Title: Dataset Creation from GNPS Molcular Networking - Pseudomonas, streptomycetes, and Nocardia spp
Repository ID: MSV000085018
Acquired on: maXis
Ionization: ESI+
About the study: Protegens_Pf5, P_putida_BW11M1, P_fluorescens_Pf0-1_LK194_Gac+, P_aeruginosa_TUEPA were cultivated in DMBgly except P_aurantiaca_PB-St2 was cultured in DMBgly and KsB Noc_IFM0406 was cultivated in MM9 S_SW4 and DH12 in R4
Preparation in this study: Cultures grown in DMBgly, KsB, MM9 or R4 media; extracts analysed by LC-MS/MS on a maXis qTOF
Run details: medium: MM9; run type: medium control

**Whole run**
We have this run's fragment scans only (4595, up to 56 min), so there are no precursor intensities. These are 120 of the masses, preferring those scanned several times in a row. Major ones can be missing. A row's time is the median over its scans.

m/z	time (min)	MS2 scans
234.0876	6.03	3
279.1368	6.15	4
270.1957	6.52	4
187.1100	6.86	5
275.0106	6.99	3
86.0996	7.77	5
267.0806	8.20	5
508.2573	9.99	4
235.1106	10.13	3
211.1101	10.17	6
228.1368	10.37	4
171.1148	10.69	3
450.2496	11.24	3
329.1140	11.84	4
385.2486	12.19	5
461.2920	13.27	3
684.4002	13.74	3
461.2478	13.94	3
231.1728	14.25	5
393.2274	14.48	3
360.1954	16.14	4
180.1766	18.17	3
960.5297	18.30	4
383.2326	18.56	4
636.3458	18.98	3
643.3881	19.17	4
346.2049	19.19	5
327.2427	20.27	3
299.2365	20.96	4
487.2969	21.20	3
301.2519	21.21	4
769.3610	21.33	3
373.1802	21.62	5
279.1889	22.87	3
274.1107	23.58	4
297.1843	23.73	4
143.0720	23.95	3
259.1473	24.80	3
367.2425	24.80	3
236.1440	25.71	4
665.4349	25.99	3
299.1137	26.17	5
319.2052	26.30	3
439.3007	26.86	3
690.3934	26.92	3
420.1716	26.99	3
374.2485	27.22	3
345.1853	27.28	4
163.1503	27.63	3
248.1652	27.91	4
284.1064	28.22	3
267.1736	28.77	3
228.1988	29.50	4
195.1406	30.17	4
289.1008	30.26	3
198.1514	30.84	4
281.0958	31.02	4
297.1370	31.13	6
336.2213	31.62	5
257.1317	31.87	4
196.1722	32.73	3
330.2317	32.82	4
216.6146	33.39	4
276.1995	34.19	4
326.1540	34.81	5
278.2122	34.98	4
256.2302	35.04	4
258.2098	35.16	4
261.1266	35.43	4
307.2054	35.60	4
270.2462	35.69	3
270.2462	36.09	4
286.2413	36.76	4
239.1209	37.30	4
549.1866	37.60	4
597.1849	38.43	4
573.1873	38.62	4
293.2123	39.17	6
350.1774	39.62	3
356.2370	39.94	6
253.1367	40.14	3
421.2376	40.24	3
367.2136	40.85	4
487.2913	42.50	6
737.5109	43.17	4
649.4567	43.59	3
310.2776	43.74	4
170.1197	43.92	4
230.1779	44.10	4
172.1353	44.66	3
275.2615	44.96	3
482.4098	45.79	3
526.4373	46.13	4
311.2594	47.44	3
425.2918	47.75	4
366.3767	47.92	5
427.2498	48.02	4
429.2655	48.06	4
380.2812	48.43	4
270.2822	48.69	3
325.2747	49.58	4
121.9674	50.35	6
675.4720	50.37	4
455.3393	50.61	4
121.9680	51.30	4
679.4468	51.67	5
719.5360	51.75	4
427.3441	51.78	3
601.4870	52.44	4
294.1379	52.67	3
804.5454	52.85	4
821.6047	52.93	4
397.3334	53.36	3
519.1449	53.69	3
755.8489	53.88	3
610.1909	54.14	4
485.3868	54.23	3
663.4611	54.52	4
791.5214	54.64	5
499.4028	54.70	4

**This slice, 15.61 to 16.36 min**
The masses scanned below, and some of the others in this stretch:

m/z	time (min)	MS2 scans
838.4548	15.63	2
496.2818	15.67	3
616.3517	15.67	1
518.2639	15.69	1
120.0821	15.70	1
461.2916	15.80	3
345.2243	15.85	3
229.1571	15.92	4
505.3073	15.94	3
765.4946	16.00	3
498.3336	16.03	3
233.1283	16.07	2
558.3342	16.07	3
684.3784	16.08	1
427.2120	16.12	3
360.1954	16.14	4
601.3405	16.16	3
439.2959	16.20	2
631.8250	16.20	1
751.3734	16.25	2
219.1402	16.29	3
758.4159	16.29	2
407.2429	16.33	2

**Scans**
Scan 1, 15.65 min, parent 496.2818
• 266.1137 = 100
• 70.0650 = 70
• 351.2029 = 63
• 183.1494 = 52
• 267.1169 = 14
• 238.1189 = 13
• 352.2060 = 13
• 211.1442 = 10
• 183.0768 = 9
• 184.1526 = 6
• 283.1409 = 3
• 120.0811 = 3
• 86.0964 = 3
C23H38N5O7+; most likely C23H37N5O7 as [M+H]+. No structure assigned. Estimated probability 0.92. Likely class: Polypeptides.
Chance of each structure for C23H37N5O7 [M+H]+:
CCC(C)C(NC(=O)C1CCCN1C(=O)CNC(=O)C1CCC(=O)N1)C(=O)NC(C(=O)O)C(C)C (in silico), p=8%
CC(C)CC(NC(=O)C1CCCN1C(=O)CNC(=O)C1CCC(=O)N1)C(=O)NC(C(=O)O)C(C)C (in silico), p=6%
other, p=86%
Annotated peaks:
70.0650 = C4H8N+
183.0768 = C8H11N2O3+
183.1494 = C10H19N2O+
211.1442 = C11H19N2O2+
238.1189 = C11H16N3O3+
266.1137 = C12H16N3O4+
351.2029 = C17H27N4O4+ loss of C6H11NO3

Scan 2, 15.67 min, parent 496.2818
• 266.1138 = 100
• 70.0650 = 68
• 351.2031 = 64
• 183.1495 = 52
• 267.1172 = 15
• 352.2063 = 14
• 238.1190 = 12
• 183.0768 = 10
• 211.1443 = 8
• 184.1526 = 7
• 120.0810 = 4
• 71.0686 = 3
C23H38N5O7+; most likely C23H37N5O7 as [M+H]+. No structure assigned. Estimated probability 0.92. Likely class: Polypeptides.
Chance of each structure for C23H37N5O7 [M+H]+:
CCC(C)C(NC(=O)C1CCCN1C(=O)CNC(=O)C1CCC(=O)N1)C(=O)NC(C(=O)O)C(C)C (in silico), p=8%
CC(C)CC(NC(=O)C1CCCN1C(=O)CNC(=O)C1CCC(=O)N1)C(=O)NC(C(=O)O)C(C)C (in silico), p=6%
other, p=86%
Annotated peaks:
70.0650 = C4H8N+
183.0768 = C8H11N2O3+
183.1495 = C10H19N2O+
211.1443 = C11H19N2O2+
238.1190 = C11H16N3O3+
266.1138 = C12H16N3O4+
351.2031 = C17H27N4O4+ loss of C6H11NO3

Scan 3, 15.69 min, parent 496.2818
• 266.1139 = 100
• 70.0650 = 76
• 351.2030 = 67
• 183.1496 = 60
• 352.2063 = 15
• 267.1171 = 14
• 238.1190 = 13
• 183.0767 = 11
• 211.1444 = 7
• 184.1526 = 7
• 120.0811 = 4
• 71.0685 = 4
C23H38N5O7+; most likely C23H37N5O7 as [M+H]+. No structure assigned. Estimated probability 0.92. Likely class: Polypeptides.
Chance of each structure for C23H37N5O7 [M+H]+:
CCC(C)C(NC(=O)C1CCCN1C(=O)CNC(=O)C1CCC(=O)N1)C(=O)NC(C(=O)O)C(C)C (in silico), p=8%
CC(C)CC(NC(=O)C1CCCN1C(=O)CNC(=O)C1CCC(=O)N1)C(=O)NC(C(=O)O)C(C)C (in silico), p=6%
other, p=86%
Annotated peaks:
70.0650 = C4H8N+
120.0811 = C8H10N+
183.0767 = C8H11N2O3+
183.1496 = C10H19N2O+
211.1444 = C11H19N2O2+
238.1190 = C11H16N3O3+
266.1139 = C12H16N3O4+
351.2030 = C17H27N4O4+ loss of C6H11NO3

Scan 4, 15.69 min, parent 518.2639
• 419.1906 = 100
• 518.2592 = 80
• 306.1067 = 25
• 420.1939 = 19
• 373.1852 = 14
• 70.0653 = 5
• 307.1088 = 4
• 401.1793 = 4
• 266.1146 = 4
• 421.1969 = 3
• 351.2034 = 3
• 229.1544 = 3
Elutes with scan 1, and the two masses fit one molecule, C23H37N5O7, as [M+H]+ there and [M+Na]+ here. So this ion is probably C23H37N5NaO7+.
Chance of each structure for C23H37N5O7 [M+Na]+:
CC(C)CC(NC(=O)C1CCCN1C(=O)CNC(=O)C1CCC(=O)N1)C(=O)NC(C(=O)O)C(C)C (in silico), p=6%
CCC(C)C(NC(=O)C1CCCN1C(=O)CNC(=O)C1CCC(=O)N1)C(=O)NC(C(=O)O)C(C)C (in silico), p=6%
other, p=88%
Annotated peaks:
70.0653 = C4H8N+
306.1067 = C12H17N3NaO5+
373.1852 = C17H26N4NaO4+ loss of C6H11NO3
419.1906 = C18H28N4NaO6+ loss of C5H9NO
518.2592 = C23H37N5NaO7+ (precursor)

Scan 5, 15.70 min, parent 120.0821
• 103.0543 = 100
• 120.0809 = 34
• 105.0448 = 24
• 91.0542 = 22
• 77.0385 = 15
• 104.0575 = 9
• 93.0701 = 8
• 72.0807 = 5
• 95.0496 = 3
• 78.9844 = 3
The ion is C8H10N+. Estimated probability 1.00.
Annotated peaks:
77.0385 = C6H5+ loss of C2H5N
91.0542 = C7H7+ loss of CH3N
93.0701 = C7H9+ loss of HCN
103.0543 = C8H7+ loss of NH3
120.0809 = C8H10N+ (precursor)

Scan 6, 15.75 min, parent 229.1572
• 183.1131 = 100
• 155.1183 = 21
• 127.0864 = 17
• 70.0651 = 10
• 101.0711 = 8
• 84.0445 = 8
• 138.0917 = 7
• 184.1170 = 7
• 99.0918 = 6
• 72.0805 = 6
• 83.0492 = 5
C11H21N2O3+; most likely C11H20N2O3 as [M+H]+. No structure assigned. Estimated probability 0.79.
Annotated peaks:
70.0651 = C4H8N+ loss of C7H13NO3
72.0805 = C4H10N+ loss of C7H11NO3
83.0492 = C5H7O+ loss of C6H14N2O2
84.0445 = C4H6NO+ loss of C7H15NO2
99.0918 = C5H11N2+ loss of C6H10O3
101.0711 = C4H9N2O+ loss of C7H12O2
127.0864 = C6H11N2O+ loss of C5H10O2
138.0917 = C8H12NO+ loss of C3H9NO2
155.1183 = C8H15N2O+ loss of C3H6O2
183.1131 = C9H15N2O2+ loss of C2H6O

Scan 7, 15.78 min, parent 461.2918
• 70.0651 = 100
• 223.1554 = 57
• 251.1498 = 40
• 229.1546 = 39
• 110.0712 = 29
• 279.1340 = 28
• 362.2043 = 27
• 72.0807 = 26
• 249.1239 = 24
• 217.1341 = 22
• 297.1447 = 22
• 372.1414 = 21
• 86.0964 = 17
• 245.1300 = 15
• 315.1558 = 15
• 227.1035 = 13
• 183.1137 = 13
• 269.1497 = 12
Fragments with one fitting formula: 110.0712 C5H8N3+, 86.0964 C5H12N+, 72.0807 C4H10N+, 70.0651 C4H8N+. Ranked ion formulas (unconfirmed): C23H37N6O4+ 0.11.

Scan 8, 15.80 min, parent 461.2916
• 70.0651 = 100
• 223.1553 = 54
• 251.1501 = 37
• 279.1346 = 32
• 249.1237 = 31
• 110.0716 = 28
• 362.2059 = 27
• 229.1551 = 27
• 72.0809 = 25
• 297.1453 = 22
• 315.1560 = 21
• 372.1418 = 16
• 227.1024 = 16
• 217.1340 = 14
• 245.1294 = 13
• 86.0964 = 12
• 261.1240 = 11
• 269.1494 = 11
Fragments with one fitting formula: 110.0716 C5H8N3+, 86.0964 C5H12N+, 72.0809 C4H10N+, 70.0651 C4H8N+. Ranked ion formulas (unconfirmed): C23H37N6O4+ 0.15.

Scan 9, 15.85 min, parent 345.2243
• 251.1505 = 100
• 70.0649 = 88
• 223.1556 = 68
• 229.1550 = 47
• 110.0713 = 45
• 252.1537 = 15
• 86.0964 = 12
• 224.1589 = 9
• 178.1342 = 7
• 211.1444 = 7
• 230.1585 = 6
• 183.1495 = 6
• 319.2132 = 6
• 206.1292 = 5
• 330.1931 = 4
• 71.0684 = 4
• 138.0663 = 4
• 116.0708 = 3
Fragments with one fitting formula: 110.0713 C5H8N3+, 86.0964 C5H12N+, 70.0649 C4H8N+.

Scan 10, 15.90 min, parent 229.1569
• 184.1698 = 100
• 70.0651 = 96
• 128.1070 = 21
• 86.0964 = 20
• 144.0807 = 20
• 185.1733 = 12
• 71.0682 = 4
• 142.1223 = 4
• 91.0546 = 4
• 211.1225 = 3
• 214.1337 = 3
C11H21N2O3+; most likely C11H20N2O3 as [M+H]+. No structure assigned. Estimated probability 0.85. Likely class: Carboxylic acids and derivatives.
Annotated peaks:
70.0651 = C4H8N+ loss of C7H13NO3
86.0964 = C5H12N+ loss of C6H9NO3
128.1070 = C7H14NO+ loss of C4H7NO2
142.1223 = C8H16NO+ loss of C3H5NO2
144.0807 = C10H10N+

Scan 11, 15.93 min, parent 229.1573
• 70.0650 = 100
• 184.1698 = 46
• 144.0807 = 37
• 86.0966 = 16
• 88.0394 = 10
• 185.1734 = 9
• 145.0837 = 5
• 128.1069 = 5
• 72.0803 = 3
C11H21N2O3+; most likely C11H20N2O3 as [M+H]+. No structure assigned. Estimated probability 0.95.
Annotated peaks:
70.0650 = C4H8N+ loss of C7H13NO3
86.0966 = C5H12N+ loss of C6H9NO3
88.0394 = C3H6NO2+ loss of C8H15NO
128.1069 = C7H14NO+ loss of C4H7NO2
144.0807 = C10H10N+

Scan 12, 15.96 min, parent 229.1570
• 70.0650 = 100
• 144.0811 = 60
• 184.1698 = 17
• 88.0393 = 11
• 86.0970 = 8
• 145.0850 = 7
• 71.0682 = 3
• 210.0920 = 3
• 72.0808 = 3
C11H21N2O3+; most likely C11H20N2O3 as [M+H]+. No structure assigned. Estimated probability 0.90. Likely class: Carboxylic acids and derivatives.
Annotated peaks:
70.0650 = C4H8N+ loss of C7H13NO3
86.0970 = C5H12N+ loss of C6H9NO3
88.0393 = C3H6NO2+ loss of C8H15NO
144.0811 = C10H10N+

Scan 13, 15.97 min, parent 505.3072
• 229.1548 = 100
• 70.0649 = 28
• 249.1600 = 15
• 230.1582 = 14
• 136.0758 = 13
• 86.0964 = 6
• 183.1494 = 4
[M+H]+ of C26H40N4O6; a weak lead is CCC(C)C(NC(=O)C1CCCN1C(=O)C(NC(=O)C(N)Cc1ccc(O)cc1)C(C)CC)C(=O)O or something close to it. Estimated probability 0.53.
Annotated peaks:
70.0649 = C4H8N+
86.0964 = C5H12N+
136.0758 = C8H10NO+
183.1494 = C10H19N2O+
229.1548 = C11H21N2O3+
249.1600 = C14H21N2O2+

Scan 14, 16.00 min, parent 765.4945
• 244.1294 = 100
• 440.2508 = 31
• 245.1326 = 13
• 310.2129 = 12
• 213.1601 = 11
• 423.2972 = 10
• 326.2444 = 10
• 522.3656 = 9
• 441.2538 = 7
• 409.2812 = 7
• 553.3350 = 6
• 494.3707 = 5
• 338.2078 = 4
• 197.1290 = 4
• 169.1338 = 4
C37H65N8O9+; most likely C37H64N8O9 as [M+H]+. No structure assigned. Estimated probability 0.75.
Annotated peaks:
213.1601 = C11H21N2O2+
244.1294 = C10H18N3O4+
310.2129 = C16H28N3O3+
326.2444 = C17H32N3O3+
440.2508 = C20H34N5O6+
553.3350 = C26H45N6O7+

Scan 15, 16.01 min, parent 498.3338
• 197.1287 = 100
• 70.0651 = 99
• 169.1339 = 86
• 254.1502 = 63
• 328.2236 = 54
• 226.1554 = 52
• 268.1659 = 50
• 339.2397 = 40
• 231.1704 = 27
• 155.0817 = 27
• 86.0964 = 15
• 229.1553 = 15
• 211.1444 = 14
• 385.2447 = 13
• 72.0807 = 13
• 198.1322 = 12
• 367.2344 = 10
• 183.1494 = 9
C24H44N5O6+; most likely C24H43N5O6 as [M+H]+. No structure assigned. Estimated probability 0.96. Likely class: Polypeptides.
Annotated peaks:
70.0651 = C4H8N+
72.0807 = C4H10N+
86.0964 = C5H12N+
155.0817 = C7H11N2O2+
169.1339 = C9H17N2O+
183.1494 = C10H19N2O+
197.1287 = C10H17N2O2+
211.1444 = C11H19N2O2+
226.1554 = C11H20N3O2+
229.1553 = C11H21N2O3+
231.1704 = C11H23N2O3+
254.1502 = C12H20N3O3+
268.1659 = C13H22N3O3+
328.2236 = C16H30N3O4+ loss of C8H14N2O2
339.2397 = C17H31N4O3+ loss of C7H13NO3
367.2344 = C18H31N4O4+ loss of C6H13NO2
385.2447 = C18H33N4O5+ loss of C6H11NO

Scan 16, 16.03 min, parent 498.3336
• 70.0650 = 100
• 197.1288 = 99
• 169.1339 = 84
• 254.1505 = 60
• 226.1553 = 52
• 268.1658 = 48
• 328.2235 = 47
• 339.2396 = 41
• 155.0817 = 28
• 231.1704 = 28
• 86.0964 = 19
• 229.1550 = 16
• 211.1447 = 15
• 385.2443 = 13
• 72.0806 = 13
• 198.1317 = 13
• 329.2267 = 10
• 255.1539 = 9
C24H44N5O6+; most likely C24H43N5O6 as [M+H]+. No structure assigned. Estimated probability 0.96. Likely class: Polypeptides.
Annotated peaks:
70.0650 = C4H8N+
72.0806 = C4H10N+
86.0964 = C5H12N+
155.0817 = C7H11N2O2+
169.1339 = C9H17N2O+
197.1288 = C10H17N2O2+
211.1447 = C11H19N2O2+
226.1553 = C11H20N3O2+
229.1550 = C11H21N2O3+
231.1704 = C11H23N2O3+
254.1505 = C12H20N3O3+
268.1658 = C13H22N3O3+
328.2235 = C16H30N3O4+ loss of C8H14N2O2
339.2396 = C17H31N4O3+ loss of C7H13NO3
385.2443 = C18H33N4O5+ loss of C6H11NO

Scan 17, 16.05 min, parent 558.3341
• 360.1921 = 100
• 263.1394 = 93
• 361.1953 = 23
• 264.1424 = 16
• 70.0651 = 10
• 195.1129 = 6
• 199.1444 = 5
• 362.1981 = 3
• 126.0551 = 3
Likely CC(C)C(N)C(=O)NC(C(=O)N1CCCC1C(=O)N1CCCC1C(=O)NC(Cc1ccccc1)C(=O)O)C(C)C or a close isomer (C29H43N5O6, [M+H]+). Estimated probability 0.79. Likely class: Polypeptides.
Annotated peaks:
70.0651 = C4H8N+
195.1129 = C10H15N2O2+
199.1444 = C10H19N2O2+
263.1394 = C14H19N2O3+
360.1921 = C19H26N3O4+ loss of C10H18N2O2

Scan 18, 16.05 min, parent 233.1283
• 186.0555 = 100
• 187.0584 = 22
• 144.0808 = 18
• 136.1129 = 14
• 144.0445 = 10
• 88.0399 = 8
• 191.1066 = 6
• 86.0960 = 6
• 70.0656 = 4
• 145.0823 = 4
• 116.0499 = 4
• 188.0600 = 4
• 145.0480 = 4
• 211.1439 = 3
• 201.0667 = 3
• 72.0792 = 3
Fragments with one fitting formula: 144.0808 C10H10N+, 136.1129 C9H14N+, 88.0399 C3H6NO2+, 86.0960 C5H12N+.

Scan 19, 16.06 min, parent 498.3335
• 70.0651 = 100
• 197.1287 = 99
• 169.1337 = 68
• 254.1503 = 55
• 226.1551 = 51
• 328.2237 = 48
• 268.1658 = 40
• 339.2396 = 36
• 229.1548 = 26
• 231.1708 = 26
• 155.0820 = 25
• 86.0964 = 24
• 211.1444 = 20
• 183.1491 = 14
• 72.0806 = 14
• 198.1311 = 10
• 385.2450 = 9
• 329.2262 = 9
C24H44N5O6+; most likely C24H43N5O6 as [M+H]+. No structure assigned. Estimated probability 0.96. Likely class: Polypeptides.
Annotated peaks:
70.0651 = C4H8N+
72.0806 = C4H10N+
86.0964 = C5H12N+
155.0820 = C7H11N2O2+
169.1337 = C9H17N2O+
183.1491 = C10H19N2O+
197.1287 = C10H17N2O2+
211.1444 = C11H19N2O2+
226.1551 = C11H20N3O2+
229.1548 = C11H21N2O3+
231.1708 = C11H23N2O3+
254.1503 = C12H20N3O3+
268.1658 = C13H22N3O3+
328.2237 = C16H30N3O4+ loss of C8H14N2O2
339.2396 = C17H31N4O3+ loss of C7H13NO3
385.2450 = C18H33N4O5+ loss of C6H11NO

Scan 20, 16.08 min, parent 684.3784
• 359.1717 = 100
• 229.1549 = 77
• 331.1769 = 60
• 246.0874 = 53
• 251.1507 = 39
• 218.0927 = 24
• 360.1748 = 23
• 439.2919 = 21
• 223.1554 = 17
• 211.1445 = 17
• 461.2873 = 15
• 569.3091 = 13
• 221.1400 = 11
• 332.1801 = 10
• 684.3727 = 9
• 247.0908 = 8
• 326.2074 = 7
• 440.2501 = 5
Tentative composition C34H50N7O8+. Estimated probability 0.71.
Annotated peaks:
211.1445 = C11H19N2O2+
218.0927 = C11H12N3O2+
223.1554 = C11H19N4O+
229.1549 = C11H21N2O3+
246.0874 = C12H12N3O3+
251.1507 = C12H19N4O2+
326.2074 = C16H28N3O4+
331.1769 = C17H23N4O3+
439.2919 = C22H39N4O5+
440.2501 = C20H34N5O6+
569.3091 = C29H41N6O6+ loss of C5H9NO2
684.3727 = C34H50N7O8+ (precursor)

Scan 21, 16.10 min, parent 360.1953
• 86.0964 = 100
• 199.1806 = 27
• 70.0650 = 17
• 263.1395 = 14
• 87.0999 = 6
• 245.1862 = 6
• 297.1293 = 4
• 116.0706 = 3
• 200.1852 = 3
The ion is C19H26N3O4+. Estimated probability 1.00. Likely class: Polypeptides. May be an in-source fragment.
Annotated peaks:
70.0650 = C4H8N+
86.0964 = C5H12N+
263.1395 = C14H19N2O3+ loss of C5H7NO

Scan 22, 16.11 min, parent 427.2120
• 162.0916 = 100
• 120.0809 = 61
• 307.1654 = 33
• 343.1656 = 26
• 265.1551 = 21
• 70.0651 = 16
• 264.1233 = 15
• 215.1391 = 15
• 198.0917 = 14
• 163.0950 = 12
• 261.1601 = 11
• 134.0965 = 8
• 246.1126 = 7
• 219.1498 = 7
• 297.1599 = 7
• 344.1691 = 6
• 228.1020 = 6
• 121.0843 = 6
C20H31N2O8+; most likely C20H30N2O8 as [M+H]+. No structure assigned. Estimated probability 0.97. Likely class: Carboxylic acids and derivatives.
Annotated peaks:
70.0651 = C4H8N+
120.0809 = C8H10N+
134.0965 = C9H12N+
162.0916 = C10H12NO+
198.0917 = C13H12NO+
215.1391 = C10H19N2O3+
219.1498 = C13H19N2O+
228.1020 = C14H14NO2+
246.1126 = C14H16NO3+ loss of C6H15NO5
261.1601 = C15H21N2O2+ loss of C5H10O6
264.1233 = C14H18NO4+ loss of C6H13NO4
265.1551 = C14H21N2O3+ loss of C6H10O5
297.1599 = C18H21N2O2+
307.1654 = C16H23N2O4+ loss of C4H8O4
343.1656 = C19H23N2O4+

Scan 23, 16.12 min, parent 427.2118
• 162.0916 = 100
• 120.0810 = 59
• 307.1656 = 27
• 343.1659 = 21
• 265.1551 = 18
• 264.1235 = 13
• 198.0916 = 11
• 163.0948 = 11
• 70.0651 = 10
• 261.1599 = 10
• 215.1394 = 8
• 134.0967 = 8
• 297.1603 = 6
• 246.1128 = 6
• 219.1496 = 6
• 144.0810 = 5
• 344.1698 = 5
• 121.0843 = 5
C20H31N2O8+; most likely C20H30N2O8 as [M+H]+. No structure assigned. Estimated probability 0.97. Likely class: Carboxylic acids and derivatives.
Annotated peaks:
70.0651 = C4H8N+
120.0810 = C8H10N+
134.0967 = C9H12N+
144.0810 = C10H10N+
162.0916 = C10H12NO+
198.0916 = C13H12NO+
215.1394 = C10H19N2O3+
219.1496 = C13H19N2O+
246.1128 = C14H16NO3+ loss of C6H15NO5
261.1599 = C15H21N2O2+ loss of C5H10O6
264.1235 = C14H18NO4+ loss of C6H13NO4
265.1551 = C14H21N2O3+ loss of C6H10O5
297.1603 = C18H21N2O2+
307.1656 = C16H23N2O4+ loss of C4H8O4
343.1659 = C19H23N2O4+

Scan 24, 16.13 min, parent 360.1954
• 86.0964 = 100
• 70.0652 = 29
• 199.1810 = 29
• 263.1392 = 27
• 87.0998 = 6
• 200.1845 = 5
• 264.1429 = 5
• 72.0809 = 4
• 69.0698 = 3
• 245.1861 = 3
The ion is C19H26N3O4+. Estimated probability 1.00. Likely class: Polypeptides. May be an in-source fragment.
Annotated peaks:
70.0652 = C4H8N+
72.0809 = C4H10N+
86.0964 = C5H12N+
263.1392 = C14H19N2O3+ loss of C5H7NO

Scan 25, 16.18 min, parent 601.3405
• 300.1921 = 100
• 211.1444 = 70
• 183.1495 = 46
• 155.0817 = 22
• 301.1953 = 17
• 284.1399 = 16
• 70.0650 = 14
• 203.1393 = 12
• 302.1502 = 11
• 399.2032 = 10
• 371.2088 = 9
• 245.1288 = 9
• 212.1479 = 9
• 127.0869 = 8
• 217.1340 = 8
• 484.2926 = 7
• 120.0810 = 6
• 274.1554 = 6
C30H45N6O7+; most likely C30H44N6O7 as [M+H]+. No structure assigned. Estimated probability 0.96. Likely class: Polypeptides.
Chance of each structure for C30H44N6O7 [M+H]+:
CC(C)CC(NC(=O)C1CCCN1C(=O)C(Cc1ccccc1)NC(=O)C1CCCN1C(=O)CN)C(=O)NC(C)C(=O)O (in silico), p=8%
CCC(C)C(NC(=O)C1CCCN1C(=O)C(Cc1ccccc1)NC(=O)C1CCCN1C(=O)CN)C(=O)NC(C)C(=O)O (in silico), p=4%
other, p=88%
Annotated peaks:
70.0650 = C4H8N+
120.0810 = C8H10N+
127.0869 = C6H11N2O+
155.0817 = C7H11N2O2+
183.1495 = C10H19N2O+
203.1393 = C9H19N2O3+
211.1444 = C11H19N2O2+
217.1340 = C13H17N2O+
245.1288 = C14H17N2O2+
274.1554 = C15H20N3O2+
284.1399 = C16H18N3O2+
300.1921 = C14H26N3O4+
302.1502 = C16H20N3O3+
371.2088 = C20H27N4O3+
399.2032 = C21H27N4O4+
484.2926 = C26H38N5O4+ loss of C4H7NO3

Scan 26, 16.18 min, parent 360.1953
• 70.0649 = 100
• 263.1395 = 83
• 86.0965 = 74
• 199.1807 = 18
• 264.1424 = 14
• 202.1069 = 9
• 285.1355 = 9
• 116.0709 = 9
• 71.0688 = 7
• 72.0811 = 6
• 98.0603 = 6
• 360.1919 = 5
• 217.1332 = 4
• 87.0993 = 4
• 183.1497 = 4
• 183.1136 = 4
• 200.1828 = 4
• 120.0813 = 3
[M+H]+ of C19H25N3O4; a weak lead is Pro-Pro-Phe, O=C(O)C(Cc1ccccc1)NC(=O)C1CCCN1C(=O)C1CCCN1 or something close to it. Estimated probability 0.51. Likely class: Polypeptides.
Chance of each structure for C19H25N3O4 [M+H]+:
Pro-Pro-Phe, O=C(O)C(Cc1ccccc1)NC(=O)C1CCCN1C(=O)C1CCCN1, p=18%
other, p=82%
Annotated peaks:
70.0649 = C4H8N+
72.0811 = C4H10N+
86.0965 = C5H12N+
98.0603 = C5H8NO+
116.0709 = C5H10NO2+
202.1069 = C9H16NO4+ loss of C10H10N2
217.1332 = C13H17N2O+ loss of C6H9NO3
263.1395 = C14H19N2O3+ loss of C5H7NO
360.1919 = C19H26N3O4+ (precursor)

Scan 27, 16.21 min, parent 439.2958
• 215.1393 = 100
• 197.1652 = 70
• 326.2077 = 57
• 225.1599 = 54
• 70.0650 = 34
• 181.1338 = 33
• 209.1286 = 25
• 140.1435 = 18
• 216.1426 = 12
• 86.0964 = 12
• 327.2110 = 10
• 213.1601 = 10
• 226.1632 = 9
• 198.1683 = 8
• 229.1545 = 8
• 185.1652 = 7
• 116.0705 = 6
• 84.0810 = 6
C22H39N4O5+; most likely C22H38N4O5 as [M+H]+. No structure assigned. Estimated probability 0.92.
Annotated peaks:
70.0650 = C4H8N+
84.0810 = C5H10N+
86.0964 = C5H12N+
116.0705 = C5H10NO2+
140.1435 = C9H18N+
181.1338 = C10H17N2O+
185.1652 = C10H21N2O+
197.1652 = C11H21N2O+
209.1286 = C11H17N2O2+
213.1601 = C11H21N2O2+
215.1393 = C10H19N2O3+
225.1599 = C12H21N2O2+
229.1545 = C11H21N2O3+
326.2077 = C16H28N3O4+ loss of C6H11NO

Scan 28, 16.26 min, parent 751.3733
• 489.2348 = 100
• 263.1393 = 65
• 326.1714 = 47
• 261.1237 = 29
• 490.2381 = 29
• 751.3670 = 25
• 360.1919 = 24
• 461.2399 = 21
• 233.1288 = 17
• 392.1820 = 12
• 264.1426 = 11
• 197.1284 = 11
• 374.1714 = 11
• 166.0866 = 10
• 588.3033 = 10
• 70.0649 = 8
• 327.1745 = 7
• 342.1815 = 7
Likely CC(C)C(NC(=O)C1CCCN1C(=O)C(N)Cc1ccc(O)cc1)C(=O)NC(CCC(=O)O)C(=O)N1CCCC1C(=O)NC(Cc1ccccc1)C(=O)O or a close isomer (C38H50N6O10, [M+H]+). Estimated probability 0.76. Likely class: Carboxylic acids and derivatives.
Annotated peaks:
70.0649 = C4H8N+
166.0866 = C9H12NO2+
197.1284 = C10H17N2O2+
233.1288 = C13H17N2O2+
261.1237 = C14H17N2O3+
263.1393 = C14H19N2O3+
326.1714 = C15H24N3O5+
342.1815 = C19H24N3O3+
360.1919 = C19H26N3O4+
374.1714 = C19H24N3O5+
392.1820 = C19H26N3O6+
489.2348 = C24H33N4O7+
588.3033 = C29H42N5O8+ loss of C9H9NO2
751.3670 = C38H51N6O10+ (precursor)

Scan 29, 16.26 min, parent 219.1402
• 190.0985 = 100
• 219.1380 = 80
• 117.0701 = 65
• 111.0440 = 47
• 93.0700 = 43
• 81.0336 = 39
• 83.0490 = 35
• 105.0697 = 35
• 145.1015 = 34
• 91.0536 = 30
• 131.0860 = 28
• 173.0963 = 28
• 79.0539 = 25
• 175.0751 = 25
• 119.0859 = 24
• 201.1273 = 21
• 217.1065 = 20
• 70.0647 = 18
Formula only (level 4): ion C14H19O2+; adduct uncertain.
Annotated peaks:
79.0539 = C6H7+ loss of C8H12O2
81.0336 = C5H5O+ loss of C9H14O
83.0490 = C5H7O+ loss of C9H12O
91.0536 = C7H7+ loss of C7H12O2
93.0700 = C7H9+ loss of C7H10O2
105.0697 = C8H9+ loss of C6H10O2
111.0440 = C6H7O2+ loss of C8H12
117.0701 = C9H9+ loss of C5H10O2
119.0859 = C9H11+ loss of C5H8O2
131.0860 = C10H11+ loss of C4H8O2
145.1015 = C11H13+ loss of C3H6O2
173.0963 = C12H13O+ loss of C2H6O
175.0751 = C11H11O2+ loss of C3H8
190.0985 = C12H14O2+•
201.1273 = C14H17O+ loss of H2O
219.1380 = C14H19O2+ (precursor)

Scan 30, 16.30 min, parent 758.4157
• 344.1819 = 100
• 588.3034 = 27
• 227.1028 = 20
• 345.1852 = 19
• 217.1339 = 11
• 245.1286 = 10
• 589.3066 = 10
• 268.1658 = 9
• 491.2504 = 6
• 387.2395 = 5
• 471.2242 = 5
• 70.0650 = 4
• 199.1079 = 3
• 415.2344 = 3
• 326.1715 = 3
C37H56N7O10+; most likely C37H55N7O10 as [M+H]+. No structure assigned. Estimated probability 0.88. Likely class: Carboxylic acids and derivatives.
Chance of each structure for C37H55N7O10 [M+H]+:
CC(NC(=O)C(N)C(C)C)C(=O)N1CCCC1C(=O)NC(Cc1ccccc1)C(=O)N1CCCC1C(=O)NC(CCC(=O)O)C(=O)NC(C(=O)O)C(C)C (in silico), p=22%
other, p=78%
Annotated peaks:
217.1339 = C13H17N2O+
227.1028 = C10H15N2O4+
245.1286 = C14H17N2O2+
268.1658 = C13H22N3O3+
344.1819 = C15H26N3O6+
491.2504 = C24H35N4O7+
588.3034 = C29H42N5O8+ loss of C8H14N2O2

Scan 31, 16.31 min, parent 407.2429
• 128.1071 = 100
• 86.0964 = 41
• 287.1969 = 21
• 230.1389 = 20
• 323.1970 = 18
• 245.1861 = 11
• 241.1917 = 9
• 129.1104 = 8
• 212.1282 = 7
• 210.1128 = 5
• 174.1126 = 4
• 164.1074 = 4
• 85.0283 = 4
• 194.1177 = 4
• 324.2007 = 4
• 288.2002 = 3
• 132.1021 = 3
Neutral losses: C6H10O5 to 245.1861. Ranked ion formulas (unconfirmed): C18H35N2O8+ 0.56. Assuming C18H35N2O8+: fragments: 323.1970 C17H27N2O4+, 287.1969 C14H27N2O4+, 245.1861 C12H25N2O3+, 241.1917 C13H25N2O2+, 230.1389 C11H20NO4+, 212.1282 C11H18NO3+, 210.1128 C11H16NO3+, 174.1126 C8H16NO3+, 164.1074 C10H14NO+, 128.1071 C7H14NO+, 86.0964 C5H12N+, 85.0283 C4H5O2+.

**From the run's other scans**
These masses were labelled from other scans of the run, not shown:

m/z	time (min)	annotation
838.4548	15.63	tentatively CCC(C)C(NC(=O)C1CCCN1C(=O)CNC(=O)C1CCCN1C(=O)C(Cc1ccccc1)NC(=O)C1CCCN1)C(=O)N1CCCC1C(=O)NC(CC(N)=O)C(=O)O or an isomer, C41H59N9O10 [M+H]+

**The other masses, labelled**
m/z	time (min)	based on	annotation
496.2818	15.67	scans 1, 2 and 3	probably C23H37N5O7 [M+H]+
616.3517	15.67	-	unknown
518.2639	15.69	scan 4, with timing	probably [M+Na]+ of the molecule that gives 496.2818 (C23H37N5O7)
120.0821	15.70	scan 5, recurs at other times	C8H10N+ (perhaps background, or a peak's tail)
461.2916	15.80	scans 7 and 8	unknown
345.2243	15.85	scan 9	unknown
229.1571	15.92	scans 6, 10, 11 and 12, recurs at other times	probably C11H20N2O3 [M+H]+ (perhaps background, or a peak's tail)
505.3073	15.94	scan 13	tentatively CCC(C)C(NC(=O)C1CCCN1C(=O)C(NC(=O)C(N)Cc1ccc(O)cc1)C(C)CC)C(=O)O or an isomer, C26H40N4O6 [M+H]+
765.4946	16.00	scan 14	probably C37H64N8O9 [M+H]+
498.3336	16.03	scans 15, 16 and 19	probably C24H43N5O6 [M+H]+
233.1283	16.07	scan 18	unknown
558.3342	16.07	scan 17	likely CC(C)C(N)C(=O)NC(C(=O)N1CCCC1C(=O)N1CCCC1C(=O)NC(Cc1ccccc1)C(=O)O)C(C)C or an isomer, C29H43N5O6 [M+H]+
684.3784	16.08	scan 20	tentatively C34H50N7O8+
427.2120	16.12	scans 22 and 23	probably C20H30N2O8 [M+H]+
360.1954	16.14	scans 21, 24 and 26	tentatively Pro-Pro-Phe or an isomer, C19H25N3O4 [M+H]+
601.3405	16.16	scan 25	probably C30H44N6O7 [M+H]+
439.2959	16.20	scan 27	probably C22H38N4O5 [M+H]+
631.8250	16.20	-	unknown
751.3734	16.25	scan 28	likely CC(C)C(NC(=O)C1CCCN1C(=O)C(N)Cc1ccc(O)cc1)C(=O)NC(CCC(=O)O)C(=O)N1CCCC1C(=O)NC(Cc1ccccc1)C(=O)O or an isomer, C38H50N6O10 [M+H]+
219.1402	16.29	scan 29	C14H19O2+
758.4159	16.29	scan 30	probably C37H55N7O10 [M+H]+
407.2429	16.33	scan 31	unknown

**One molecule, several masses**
- At 15.67 min, 2 masses probably come from one molecule, C23H37N5O7: 496.2818 [M+H]+ and 518.2639 [M+Na]+.